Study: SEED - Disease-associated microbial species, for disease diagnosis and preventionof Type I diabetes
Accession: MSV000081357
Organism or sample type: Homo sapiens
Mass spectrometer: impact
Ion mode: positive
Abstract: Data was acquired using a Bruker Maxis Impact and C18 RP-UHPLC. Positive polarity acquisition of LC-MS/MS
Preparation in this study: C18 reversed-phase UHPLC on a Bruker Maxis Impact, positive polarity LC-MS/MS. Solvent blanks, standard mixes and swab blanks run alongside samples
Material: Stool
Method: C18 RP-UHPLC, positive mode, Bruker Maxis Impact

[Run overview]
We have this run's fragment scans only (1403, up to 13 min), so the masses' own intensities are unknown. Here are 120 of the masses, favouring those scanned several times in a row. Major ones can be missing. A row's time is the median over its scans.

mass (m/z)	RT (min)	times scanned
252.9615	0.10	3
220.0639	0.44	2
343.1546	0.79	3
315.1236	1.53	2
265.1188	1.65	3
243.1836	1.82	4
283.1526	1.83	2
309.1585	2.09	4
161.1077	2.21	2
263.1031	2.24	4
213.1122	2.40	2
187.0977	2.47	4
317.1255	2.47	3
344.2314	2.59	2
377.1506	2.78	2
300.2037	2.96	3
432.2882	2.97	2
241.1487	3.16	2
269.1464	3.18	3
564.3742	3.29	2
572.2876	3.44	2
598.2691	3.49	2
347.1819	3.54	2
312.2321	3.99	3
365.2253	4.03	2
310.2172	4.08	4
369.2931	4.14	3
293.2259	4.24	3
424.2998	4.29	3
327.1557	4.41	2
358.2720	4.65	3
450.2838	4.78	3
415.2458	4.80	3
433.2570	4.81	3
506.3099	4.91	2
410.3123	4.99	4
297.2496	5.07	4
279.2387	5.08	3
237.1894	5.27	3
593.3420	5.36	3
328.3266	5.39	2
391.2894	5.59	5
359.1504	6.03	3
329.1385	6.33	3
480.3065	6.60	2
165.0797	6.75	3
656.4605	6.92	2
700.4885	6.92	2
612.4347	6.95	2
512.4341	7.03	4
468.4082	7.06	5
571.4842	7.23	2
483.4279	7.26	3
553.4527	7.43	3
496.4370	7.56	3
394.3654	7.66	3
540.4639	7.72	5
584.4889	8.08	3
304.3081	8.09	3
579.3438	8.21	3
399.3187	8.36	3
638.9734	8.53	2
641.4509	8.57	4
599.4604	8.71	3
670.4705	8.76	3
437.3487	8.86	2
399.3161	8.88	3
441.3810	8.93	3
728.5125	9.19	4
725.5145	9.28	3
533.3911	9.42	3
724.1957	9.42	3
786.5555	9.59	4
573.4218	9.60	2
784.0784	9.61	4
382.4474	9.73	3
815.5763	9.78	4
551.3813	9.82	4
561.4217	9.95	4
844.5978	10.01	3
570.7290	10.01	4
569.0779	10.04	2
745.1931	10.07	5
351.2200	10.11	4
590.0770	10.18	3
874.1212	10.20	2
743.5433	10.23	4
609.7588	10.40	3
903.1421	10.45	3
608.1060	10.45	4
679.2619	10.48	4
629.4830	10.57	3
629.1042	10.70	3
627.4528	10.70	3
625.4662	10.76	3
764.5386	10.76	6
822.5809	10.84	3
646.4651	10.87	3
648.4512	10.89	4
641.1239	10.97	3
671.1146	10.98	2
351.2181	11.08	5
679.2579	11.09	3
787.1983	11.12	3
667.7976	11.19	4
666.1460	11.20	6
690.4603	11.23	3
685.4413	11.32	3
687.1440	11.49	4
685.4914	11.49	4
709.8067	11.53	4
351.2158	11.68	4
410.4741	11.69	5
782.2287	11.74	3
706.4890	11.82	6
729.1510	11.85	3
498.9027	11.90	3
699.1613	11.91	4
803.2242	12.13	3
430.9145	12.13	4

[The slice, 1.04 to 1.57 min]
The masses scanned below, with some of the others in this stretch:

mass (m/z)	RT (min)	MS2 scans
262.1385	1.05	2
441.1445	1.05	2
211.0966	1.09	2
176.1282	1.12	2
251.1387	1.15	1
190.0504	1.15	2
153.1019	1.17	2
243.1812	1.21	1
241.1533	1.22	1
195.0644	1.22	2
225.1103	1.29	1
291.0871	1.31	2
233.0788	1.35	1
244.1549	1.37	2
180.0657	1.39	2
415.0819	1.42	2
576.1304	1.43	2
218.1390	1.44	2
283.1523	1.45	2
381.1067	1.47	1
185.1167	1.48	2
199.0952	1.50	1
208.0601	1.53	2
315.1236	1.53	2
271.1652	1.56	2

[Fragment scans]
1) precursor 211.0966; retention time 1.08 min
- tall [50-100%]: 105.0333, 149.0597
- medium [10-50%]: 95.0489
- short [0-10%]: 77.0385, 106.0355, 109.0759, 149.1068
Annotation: [M+H]+ of C11H14O4; a weak lead is 2-(2-Hydroxyethoxy)ethyl benzoate, O=C(OCCOCCO)c1ccccc1 or something close to it. (p = 0.52). Likely class: Benzene and substituted derivatives.
Peak assignments:
  149.0597 = C9H9O2+ loss of C2H6O2
  105.0333 = C7H5O+
  95.0489 = C6H7O+
  77.0385 = C6H5+
Ranked candidates for C11H14O4 [M+H]+:
  2-(2-Hydroxyethoxy)ethyl benzoate, O=C(OCCOCCO)c1ccccc1, p=43%
  none of these, p=57%

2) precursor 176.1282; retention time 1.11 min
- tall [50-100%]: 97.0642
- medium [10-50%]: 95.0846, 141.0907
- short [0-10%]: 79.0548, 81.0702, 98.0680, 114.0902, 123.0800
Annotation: Ion C8H18NO3+, likely [M+NH4]+ of C8H14O3; structure open. (p = 0.95).
Peak assignments:
  141.0907 = C8H13O2+ loss of H2O + NH3
  123.0800 = C8H11O+ loss of 2 H2O + NH3
  97.0642 = C6H9O+
  95.0846 = C7H11+
  81.0702 = C6H9+
  79.0548 = C6H7+

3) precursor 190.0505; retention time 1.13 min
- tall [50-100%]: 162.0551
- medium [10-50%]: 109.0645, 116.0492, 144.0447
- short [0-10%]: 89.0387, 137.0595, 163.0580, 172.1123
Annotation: C10H7NO3, [M+H]+: Kynurenic acid or an isomer (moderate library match). O=C(O)c1cc(=O)c2ccccc2[nH]1. (Organoheterocyclic compounds > Quinolines and derivatives).
Peak assignments:
  162.0551 = C9H8NO2+ loss of CO
  144.0447 = C9H6NO+ loss of CH2O2
  116.0492 = C8H6N+ loss of C2H2O3
  89.0387 = C7H5+

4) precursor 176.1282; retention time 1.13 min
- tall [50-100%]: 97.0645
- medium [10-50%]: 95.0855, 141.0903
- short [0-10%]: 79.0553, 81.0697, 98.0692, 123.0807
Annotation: Ion C8H18NO3+, likely [M+NH4]+ of C8H14O3; structure open. (p = 0.97).
Peak assignments:
  141.0903 = C8H13O2+ loss of H2O + NH3
  123.0807 = C8H11O+ loss of 2 H2O + NH3
  97.0645 = C6H9O+
  95.0855 = C7H11+
  81.0697 = C6H9+
  79.0553 = C6H7+

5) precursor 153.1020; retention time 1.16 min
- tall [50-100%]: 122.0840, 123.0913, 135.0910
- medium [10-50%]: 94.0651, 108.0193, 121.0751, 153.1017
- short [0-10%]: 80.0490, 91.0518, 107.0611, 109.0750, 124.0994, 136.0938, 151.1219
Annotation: Ion C8H13N2O+, likely [M+H]+ of C8H12N2O; structure open. (p = 0.93).
Peak assignments:
  153.1017 = C8H13N2O+ (precursor)
  135.0910 = C8H11N2+ loss of H2O
  123.0913 = C7H11N2+ loss of CH2O
  121.0751 = C7H9N2+ loss of CH4O
  109.0750 = C6H9N2+ loss of C2H4O
  107.0611 = C6H7N2+ loss of C2H6O
  94.0651 = C6H8N+ loss of C2H5NO
  80.0490 = C5H6N+ loss of C3H7NO

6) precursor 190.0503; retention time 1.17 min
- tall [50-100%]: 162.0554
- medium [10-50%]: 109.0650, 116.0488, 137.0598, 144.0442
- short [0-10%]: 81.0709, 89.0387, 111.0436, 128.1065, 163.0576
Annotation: Likely Kynurenic acid, O=C(O)c1cc(=O)c2ccccc2[nH]1 (C10H7NO3, [M+H]+). (p = 0.76). Likely class: Quinolines and derivatives.
Peak assignments:
  162.0554 = C9H8NO2+ loss of CO
  144.0442 = C9H6NO+ loss of CH2O2
  116.0488 = C8H6N+ loss of C2H2O3
  89.0387 = C7H5+
Ranked candidates for C10H7NO3 [M+H]+:
  Kynurenic acid, O=C(O)c1cc(=O)c2ccccc2[nH]1, p=76%
  8-hydroxy-2-quinolinecarboxylic acid, O=C(O)c1ccc2cccc(O)c2n1, p=5%
  none of these, p=19%

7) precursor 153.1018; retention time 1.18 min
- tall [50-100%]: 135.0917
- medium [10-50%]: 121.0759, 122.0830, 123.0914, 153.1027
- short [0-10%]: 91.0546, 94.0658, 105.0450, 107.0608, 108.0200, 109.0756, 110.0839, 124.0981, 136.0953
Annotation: Ion C8H13N2O+, likely [M+H]+ of C8H12N2O; structure open. (p = 0.93).
Peak assignments:
  153.1027 = C8H13N2O+ (precursor)
  135.0917 = C8H11N2+ loss of H2O
  123.0914 = C7H11N2+ loss of CH2O
  121.0759 = C7H9N2+ loss of CH4O
  109.0756 = C6H9N2+ loss of C2H4O
  107.0608 = C6H7N2+ loss of C2H6O
  105.0450 = C6H5N2+
  94.0658 = C6H8N+ loss of C2H5NO
  91.0546 = C7H7+ loss of CH6N2O

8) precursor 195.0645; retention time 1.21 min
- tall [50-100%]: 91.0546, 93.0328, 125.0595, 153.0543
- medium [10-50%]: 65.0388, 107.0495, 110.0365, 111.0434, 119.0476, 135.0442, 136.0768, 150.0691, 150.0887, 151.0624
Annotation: Ion C10H11O4+, likely [M+H]+ of C10H10O4; structure open. (p = 0.90).
Peak assignments:
  153.0543 = C8H9O3+ loss of C2H2O
  135.0442 = C8H7O2+ loss of C2H4O2
  125.0595 = C7H9O2+ loss of C3H2O2
  119.0476 = C8H7O+ loss of C2H4O3
  111.0434 = C6H7O2+ loss of C4H4O2
  107.0495 = C7H7O+ loss of C3H4O3
  93.0328 = C6H5O+
  91.0546 = C7H7+
  65.0388 = C5H5+
Ranked candidates for C10H10O4 [M+H]+:
  Vanillin acetate, COc1cc(C=O)ccc1OC(C)=O, p=43%
  3-acetyl-4-hydroxy-5-methoxybenzaldehyde, COc1cc(C=O)cc(C(C)=O)c1O, p=5%
  COc1cc(C(C)=O)ccc1OC=O (in silico), p=4%
  4-(1,3-dioxol-2-yl)-2-methoxyphenol, COc1cc(C2OC=CO2)ccc1O, p=3%
  none of these, p=45%

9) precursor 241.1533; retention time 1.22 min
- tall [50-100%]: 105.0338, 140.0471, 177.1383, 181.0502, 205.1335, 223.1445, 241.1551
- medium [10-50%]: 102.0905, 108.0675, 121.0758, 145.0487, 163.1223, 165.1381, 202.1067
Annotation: Best ion formula, uncertain: C12H21N2O3+. This scan alone may not settle the call. (p = 0.69).
Peak assignments:
  241.1551 = C12H21N2O3+ (precursor)
  223.1445 = C12H19N2O2+ loss of H2O
  205.1335 = C12H17N2O+ loss of 2 H2O
  177.1383 = C11H17N2+ loss of CH2O2 + H2O
  165.1381 = C10H17N2+ loss of C2H4O3
  163.1223 = C10H15N2+ loss of C2H6O3
  121.0758 = C7H9N2+
  108.0675 = C3H10NO3+
  105.0338 = C7H5O+
  102.0905 = C5H12NO+

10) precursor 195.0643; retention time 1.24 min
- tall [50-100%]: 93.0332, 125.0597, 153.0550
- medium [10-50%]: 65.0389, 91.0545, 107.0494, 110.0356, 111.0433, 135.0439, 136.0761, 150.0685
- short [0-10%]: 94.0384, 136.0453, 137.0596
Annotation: Ion C10H11O4+, likely [M+H]+ of C10H10O4; structure open. (p = 0.90).
Peak assignments:
  153.0550 = C8H9O3+ loss of C2H2O
  137.0596 = C8H9O2+ loss of C2H2O2
  135.0439 = C8H7O2+ loss of C2H4O2
  125.0597 = C7H9O2+ loss of C3H2O2
  111.0433 = C6H7O2+ loss of C4H4O2
  107.0494 = C7H7O+ loss of C3H4O3
  93.0332 = C6H5O+
  91.0545 = C7H7+
  65.0389 = C5H5+
Ranked candidates for C10H10O4 [M+H]+:
  Vanillin acetate, COc1cc(C=O)ccc1OC(C)=O, p=43%
  3-acetyl-4-hydroxy-5-methoxybenzaldehyde, COc1cc(C=O)cc(C(C)=O)c1O, p=5%
  COc1cc(C(C)=O)ccc1OC=O (in silico), p=4%
  4-(1,3-dioxol-2-yl)-2-methoxyphenol, COc1cc(C2OC=CO2)ccc1O, p=3%
  none of these, p=45%

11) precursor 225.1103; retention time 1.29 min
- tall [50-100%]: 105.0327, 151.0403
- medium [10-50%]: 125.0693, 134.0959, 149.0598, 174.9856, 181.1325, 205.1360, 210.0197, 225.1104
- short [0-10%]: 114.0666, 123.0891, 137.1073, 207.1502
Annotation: Candidate ion formulas, none certain: C12H17O4+, score 0.12.

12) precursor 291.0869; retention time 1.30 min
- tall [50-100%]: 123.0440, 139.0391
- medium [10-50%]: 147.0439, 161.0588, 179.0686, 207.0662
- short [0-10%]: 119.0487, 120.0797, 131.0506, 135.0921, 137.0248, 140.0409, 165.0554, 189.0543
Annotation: C15H14O6, [M+H]+: epicatechin or an isomer (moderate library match). Oc1cc(O)c2c(c1)OC(c1ccc(O)c(O)c1)C(O)C2 Alternative with the same formula: 3`,4,4`,5,7-Pentahydroxyflavan (Oc1cc(O)c2c(c1)OC(c1ccc(O)c(O)c1)CC2O). Belongs to Flavonoids.
Peak assignments:
  207.0662 = C11H11O4+ loss of C4H4O2
  189.0543 = C11H9O3+
  179.0686 = C10H11O3+
  165.0554 = C9H9O3+
  161.0588 = C10H9O2+
  147.0439 = C9H7O2+
  139.0391 = C7H7O3+
  137.0248 = C7H5O3+
  131.0506 = C9H7O+
  123.0440 = C7H7O2+
  119.0487 = C8H7O+

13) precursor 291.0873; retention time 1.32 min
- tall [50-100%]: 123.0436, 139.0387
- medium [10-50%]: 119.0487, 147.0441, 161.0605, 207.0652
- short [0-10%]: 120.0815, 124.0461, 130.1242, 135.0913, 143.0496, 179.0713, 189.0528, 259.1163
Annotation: Tentative: epicatechin (C15H14O6, [M+H]+), Oc1cc(O)c2c(c1)OC(c1ccc(O)c(O)c1)C(O)C2, or a close isomer. Could also be 3`,4,4`,5,7-Pentahydroxyflavan (Oc1cc(O)c2c(c1)OC(c1ccc(O)c(O)c1)CC2O). Class: Phenylpropanoids and polyketides / Flavonoids.
Peak assignments:
  207.0652 = C11H11O4+ loss of C4H4O2
  189.0528 = C11H9O3+
  179.0713 = C10H11O3+
  161.0605 = C10H9O2+
  147.0441 = C9H7O2+
  143.0496 = C10H7O+
  139.0387 = C7H7O3+
  123.0436 = C7H7O2+
  119.0487 = C8H7O+

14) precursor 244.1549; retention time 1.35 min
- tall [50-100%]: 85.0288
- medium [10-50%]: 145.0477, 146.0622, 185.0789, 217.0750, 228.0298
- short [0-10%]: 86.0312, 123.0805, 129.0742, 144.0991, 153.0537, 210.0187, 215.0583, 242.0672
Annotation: Best ion formula, uncertain: C12H22NO4+. (p = 0.77).
Peak assignments:
  185.0789 = C9H13O4+ loss of C3H9N
  123.0805 = C8H11O+
  85.0288 = C4H5O2+

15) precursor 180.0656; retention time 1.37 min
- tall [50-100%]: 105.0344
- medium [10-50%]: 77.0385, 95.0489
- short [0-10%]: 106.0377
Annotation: Composition C9H10NO3+; not identified further. (p = 1.00). Likely class: Benzene and substituted derivatives.
Peak assignments:
  105.0344 = C7H5O+ loss of C2H5NO2
  95.0489 = C6H7O+ loss of C3H3NO2
  77.0385 = C6H5+

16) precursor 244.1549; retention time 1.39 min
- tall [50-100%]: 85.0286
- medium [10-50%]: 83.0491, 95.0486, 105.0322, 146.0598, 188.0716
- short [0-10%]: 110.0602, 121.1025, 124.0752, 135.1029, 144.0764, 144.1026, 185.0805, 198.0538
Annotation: acylcarnitine; CAR 5:1; C12H21NO4; [M+H]+.
Peak assignments:
  185.0805 = C9H13O4+ loss of C3H9N
  146.0598 = C9H8NO+
  144.1026 = C7H14NO2+
  135.1029 = C6H15O3+
  124.0752 = C7H10NO+
  121.1025 = C9H13+
  110.0602 = C6H8NO+
  105.0322 = C7H5O+
  95.0486 = C6H7O+
  85.0286 = C4H5O2+
  83.0491 = C5H7O+

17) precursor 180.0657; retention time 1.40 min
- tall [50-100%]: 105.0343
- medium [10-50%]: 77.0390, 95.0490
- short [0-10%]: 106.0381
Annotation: Composition C9H10NO3+; not identified further. (p = 1.00). Likely class: Benzene and substituted derivatives.
Peak assignments:
  105.0343 = C7H5O+ loss of C2H5NO2
  95.0490 = C6H7O+ loss of C3H3NO2
  77.0390 = C6H5+

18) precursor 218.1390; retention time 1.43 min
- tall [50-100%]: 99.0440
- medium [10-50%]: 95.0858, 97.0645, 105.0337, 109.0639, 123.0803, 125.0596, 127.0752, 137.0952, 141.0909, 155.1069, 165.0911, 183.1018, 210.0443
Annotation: Ion C10H20NO4+, likely [M+NH4]+ of C10H16O4; structure open. (p = 0.94).
Peak assignments:
  183.1018 = C10H15O3+ loss of H2O + NH3
  165.0911 = C10H13O2+ loss of 2 H2O + NH3
  155.1069 = C9H15O2+ loss of CH5NO2
  141.0909 = C8H13O2+ loss of C2H7NO2
  137.0952 = C9H13O+
  127.0752 = C7H11O2+ loss of C3H9NO2
  125.0596 = C7H9O2+
  123.0803 = C8H11O+
  109.0639 = C7H9O+
  105.0337 = C7H5O+
  99.0440 = C5H7O2+
  97.0645 = C6H9O+
  95.0858 = C7H11+
Ranked candidates for C10H16O4 [M+NH4]+:
  6,9-dioxo-decanoic acid, CC(=O)CCC(=O)CCCCC(=O)O, p=32%
  4-acetyl-4-hydroxyoctane-2,7-dione, CC(=O)CCC(O)(CC(C)=O)C(C)=O, p=3%
  none of these, p=65%

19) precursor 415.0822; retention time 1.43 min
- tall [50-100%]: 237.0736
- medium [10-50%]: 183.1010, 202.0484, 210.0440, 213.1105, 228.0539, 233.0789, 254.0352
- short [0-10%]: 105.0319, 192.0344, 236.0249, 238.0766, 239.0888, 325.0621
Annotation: Candidate ion formulas, none certain: C16H19N2O9S+, score 0.30.

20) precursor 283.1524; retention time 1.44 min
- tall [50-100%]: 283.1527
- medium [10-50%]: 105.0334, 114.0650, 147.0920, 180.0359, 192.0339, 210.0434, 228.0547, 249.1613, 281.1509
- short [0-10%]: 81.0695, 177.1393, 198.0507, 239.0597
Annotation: Unassigned.

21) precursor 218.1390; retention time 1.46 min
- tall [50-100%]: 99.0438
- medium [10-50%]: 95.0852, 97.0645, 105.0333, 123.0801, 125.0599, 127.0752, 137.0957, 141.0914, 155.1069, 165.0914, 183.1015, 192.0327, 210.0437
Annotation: Ion C10H20NO4+, likely [M+NH4]+ of C10H16O4; structure open. (p = 0.95).
Peak assignments:
  183.1015 = C10H15O3+ loss of H2O + NH3
  165.0914 = C10H13O2+ loss of 2 H2O + NH3
  155.1069 = C9H15O2+ loss of CH5NO2
  141.0914 = C8H13O2+ loss of C2H7NO2
  137.0957 = C9H13O+
  127.0752 = C7H11O2+ loss of C3H9NO2
  125.0599 = C7H9O2+
  123.0801 = C8H11O+
  105.0333 = C7H5O+
  99.0438 = C5H7O2+
  97.0645 = C6H9O+
  95.0852 = C7H11+
Ranked candidates for C10H16O4 [M+NH4]+:
  6,9-dioxo-decanoic acid, CC(=O)CCC(=O)CCCCC(=O)O, p=32%
  4-acetyl-4-hydroxyoctane-2,7-dione, CC(=O)CCC(O)(CC(C)=O)C(C)=O, p=3%
  none of these, p=65%

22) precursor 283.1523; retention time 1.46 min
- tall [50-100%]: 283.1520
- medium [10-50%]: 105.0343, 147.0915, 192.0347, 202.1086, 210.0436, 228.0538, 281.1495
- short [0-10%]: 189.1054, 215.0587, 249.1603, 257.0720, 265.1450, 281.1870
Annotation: No annotation.

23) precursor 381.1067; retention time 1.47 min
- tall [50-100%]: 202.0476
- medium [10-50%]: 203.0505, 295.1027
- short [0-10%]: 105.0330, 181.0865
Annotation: Composition C18H18N2NaO6+; not identified further. (p = 0.96). Likely class: Benzene and substituted derivatives.
Peak assignments:
  202.0476 = C9H9NNaO3+
  181.0865 = C10H13O3+

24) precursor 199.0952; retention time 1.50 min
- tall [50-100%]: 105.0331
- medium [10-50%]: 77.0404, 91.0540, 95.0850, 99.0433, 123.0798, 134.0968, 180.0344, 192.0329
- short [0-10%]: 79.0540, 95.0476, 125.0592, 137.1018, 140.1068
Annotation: Best ion formula, uncertain: C10H15O4+. (p = 0.66).
Peak assignments:
  125.0592 = C7H9O2+ loss of C3H6O2
  123.0798 = C8H11O+ loss of C2H4O3
  105.0331 = C7H5O+
  99.0433 = C5H7O2+
  95.0850 = C7H11+
  95.0476 = C6H7O+
  91.0540 = C7H7+
  79.0540 = C6H7+
  77.0404 = C6H5+

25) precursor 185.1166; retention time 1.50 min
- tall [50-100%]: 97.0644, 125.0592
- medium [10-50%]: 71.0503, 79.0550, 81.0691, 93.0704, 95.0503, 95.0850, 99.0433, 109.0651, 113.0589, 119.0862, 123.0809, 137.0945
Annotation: Best ion formula, uncertain: C10H17O3+. (p = 0.53).
Peak assignments:
  137.0945 = C9H13O+ loss of CH4O2
  125.0592 = C7H9O2+ loss of C3H8O
  123.0809 = C8H11O+ loss of C2H6O2
  119.0862 = C9H11+
  113.0589 = C6H9O2+ loss of C4H8O
  109.0651 = C7H9O+ loss of C3H8O2
  99.0433 = C5H7O2+ loss of C5H10O
  97.0644 = C6H9O+ loss of C4H8O2
  95.0850 = C7H11+ loss of C3H6O3
  95.0503 = C6H7O+ loss of C4H10O2
  93.0704 = C7H9+ loss of C3H8O3
  81.0691 = C6H9+
  79.0550 = C6H7+
  71.0503 = C4H7O+

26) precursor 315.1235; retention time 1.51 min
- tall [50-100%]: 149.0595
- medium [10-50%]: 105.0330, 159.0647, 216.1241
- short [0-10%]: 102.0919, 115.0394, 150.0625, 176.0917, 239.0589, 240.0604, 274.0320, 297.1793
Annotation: Tentatively Diethylene glycol dibenzoate, O=C(OCCOCCOC(=O)c1ccccc1)c1ccccc1 (C18H18O5, [M+H]+). (p = 0.63).
Peak assignments:
  159.0647 = C7H11O4+
  149.0595 = C9H9O2+
  115.0394 = C5H7O3+
  105.0330 = C7H5O+
Ranked candidates for C18H18O5 [M+H]+:
  Diethylene glycol dibenzoate, O=C(OCCOCCOC(=O)c1ccccc1)c1ccccc1, p=63%
  none of these, p=37%

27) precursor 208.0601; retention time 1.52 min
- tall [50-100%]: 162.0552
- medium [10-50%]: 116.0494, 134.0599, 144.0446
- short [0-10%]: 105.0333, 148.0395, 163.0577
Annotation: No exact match. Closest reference: 2-oxo-1,2,3,4-tetrahydroquinoline-4-carboxylic acid, O=C1CC(C(=O)O)c2ccccc2N1 ([M+H]+ 192.0655), shifted by +15.9949 (+O). Likely C10H9NO4, observed as [M+H]+. Most simply an extra oxygen (hydroxylated or oxidized form), position undetermined. The scaffold is a hypothesis.
Peak assignments:
  162.0552 = C9H8NO2+ loss of CH2O2
  148.0395 = C8H6NO2+ loss of C2H4O2
  144.0446 = C9H6NO+ loss of CH2O2 + H2O
  134.0599 = C8H8NO+ loss of C2H2O3

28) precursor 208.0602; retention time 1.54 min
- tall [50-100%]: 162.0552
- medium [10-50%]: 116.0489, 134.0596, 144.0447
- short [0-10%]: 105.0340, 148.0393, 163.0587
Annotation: Ion C10H10NO4+, likely [M+H]+ of C10H9NO4; structure open. (p = 0.93). Likely class: Indoles and derivatives. This scan alone may not settle the call.
Peak assignments:
  162.0552 = C9H8NO2+ loss of CH2O2
  148.0393 = C8H6NO2+ loss of C2H4O2
  144.0447 = C9H6NO+ loss of CH2O2 + H2O
  134.0596 = C8H8NO+ loss of C2H2O3
  116.0489 = C8H6N+ loss of C2H4O4
  105.0340 = C7H5O+
Ranked candidates for C10H9NO4 [M+H]+:
  2-(7-hydroxy-2-oxo-1,3-dihydroindol-3-yl)acetic acid, O=C(O)CC1C(=O)Nc2c(O)cccc21, p=12%
  2-(6-hydroxy-2-oxo-1,3-dihydroindol-3-yl)acetic acid, O=C(O)CC1C(=O)Nc2cc(O)ccc21, p=4%
  2-(5-hydroxy-2-oxo-1,3-dihydroindol-3-yl)acetic acid, O=C(O)CC1C(=O)Nc2ccc(O)cc21 (in silico), p=3%
  none of these, p=81%

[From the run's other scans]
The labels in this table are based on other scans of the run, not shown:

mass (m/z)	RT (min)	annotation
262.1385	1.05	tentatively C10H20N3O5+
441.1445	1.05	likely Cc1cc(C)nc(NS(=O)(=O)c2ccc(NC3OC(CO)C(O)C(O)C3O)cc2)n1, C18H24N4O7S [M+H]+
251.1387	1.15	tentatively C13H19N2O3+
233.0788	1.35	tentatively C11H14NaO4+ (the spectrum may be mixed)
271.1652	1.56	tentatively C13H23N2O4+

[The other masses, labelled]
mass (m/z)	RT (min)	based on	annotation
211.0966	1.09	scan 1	tentatively 2-(2-Hydroxyethoxy)ethyl benzoate or an isomer, C11H14O4 [M+H]+, usually a lab contaminant
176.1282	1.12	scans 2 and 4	probably C8H14O3 [M+NH4]+
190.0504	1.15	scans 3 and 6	likely Kynurenic acid, C10H7NO3 [M+H]+
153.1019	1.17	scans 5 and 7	probably C8H12N2O [M+H]+
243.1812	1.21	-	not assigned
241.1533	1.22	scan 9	tentatively C12H21N2O3+
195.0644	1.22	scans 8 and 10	probably C10H10O4 [M+H]+
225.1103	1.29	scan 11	not assigned
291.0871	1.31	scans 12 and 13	tentatively epicatechin or an isomer, C15H14O6 [M+H]+
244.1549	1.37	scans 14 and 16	CAR 5:1, C12H21NO4 [M+H]+
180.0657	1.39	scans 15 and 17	C9H10NO3+
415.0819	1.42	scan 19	not assigned
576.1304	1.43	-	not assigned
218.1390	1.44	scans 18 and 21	probably C10H16O4 [M+NH4]+
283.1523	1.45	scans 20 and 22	not assigned
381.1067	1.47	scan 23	C18H18N2NaO6+
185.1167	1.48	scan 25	tentatively C10H17O3+
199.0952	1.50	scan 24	tentatively C10H15O4+
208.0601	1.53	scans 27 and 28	probably C10H9NO4 [M+H]+
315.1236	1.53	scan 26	tentatively Diethylene glycol dibenzoate, C18H18O5 [M+H]+, usually a lab contaminant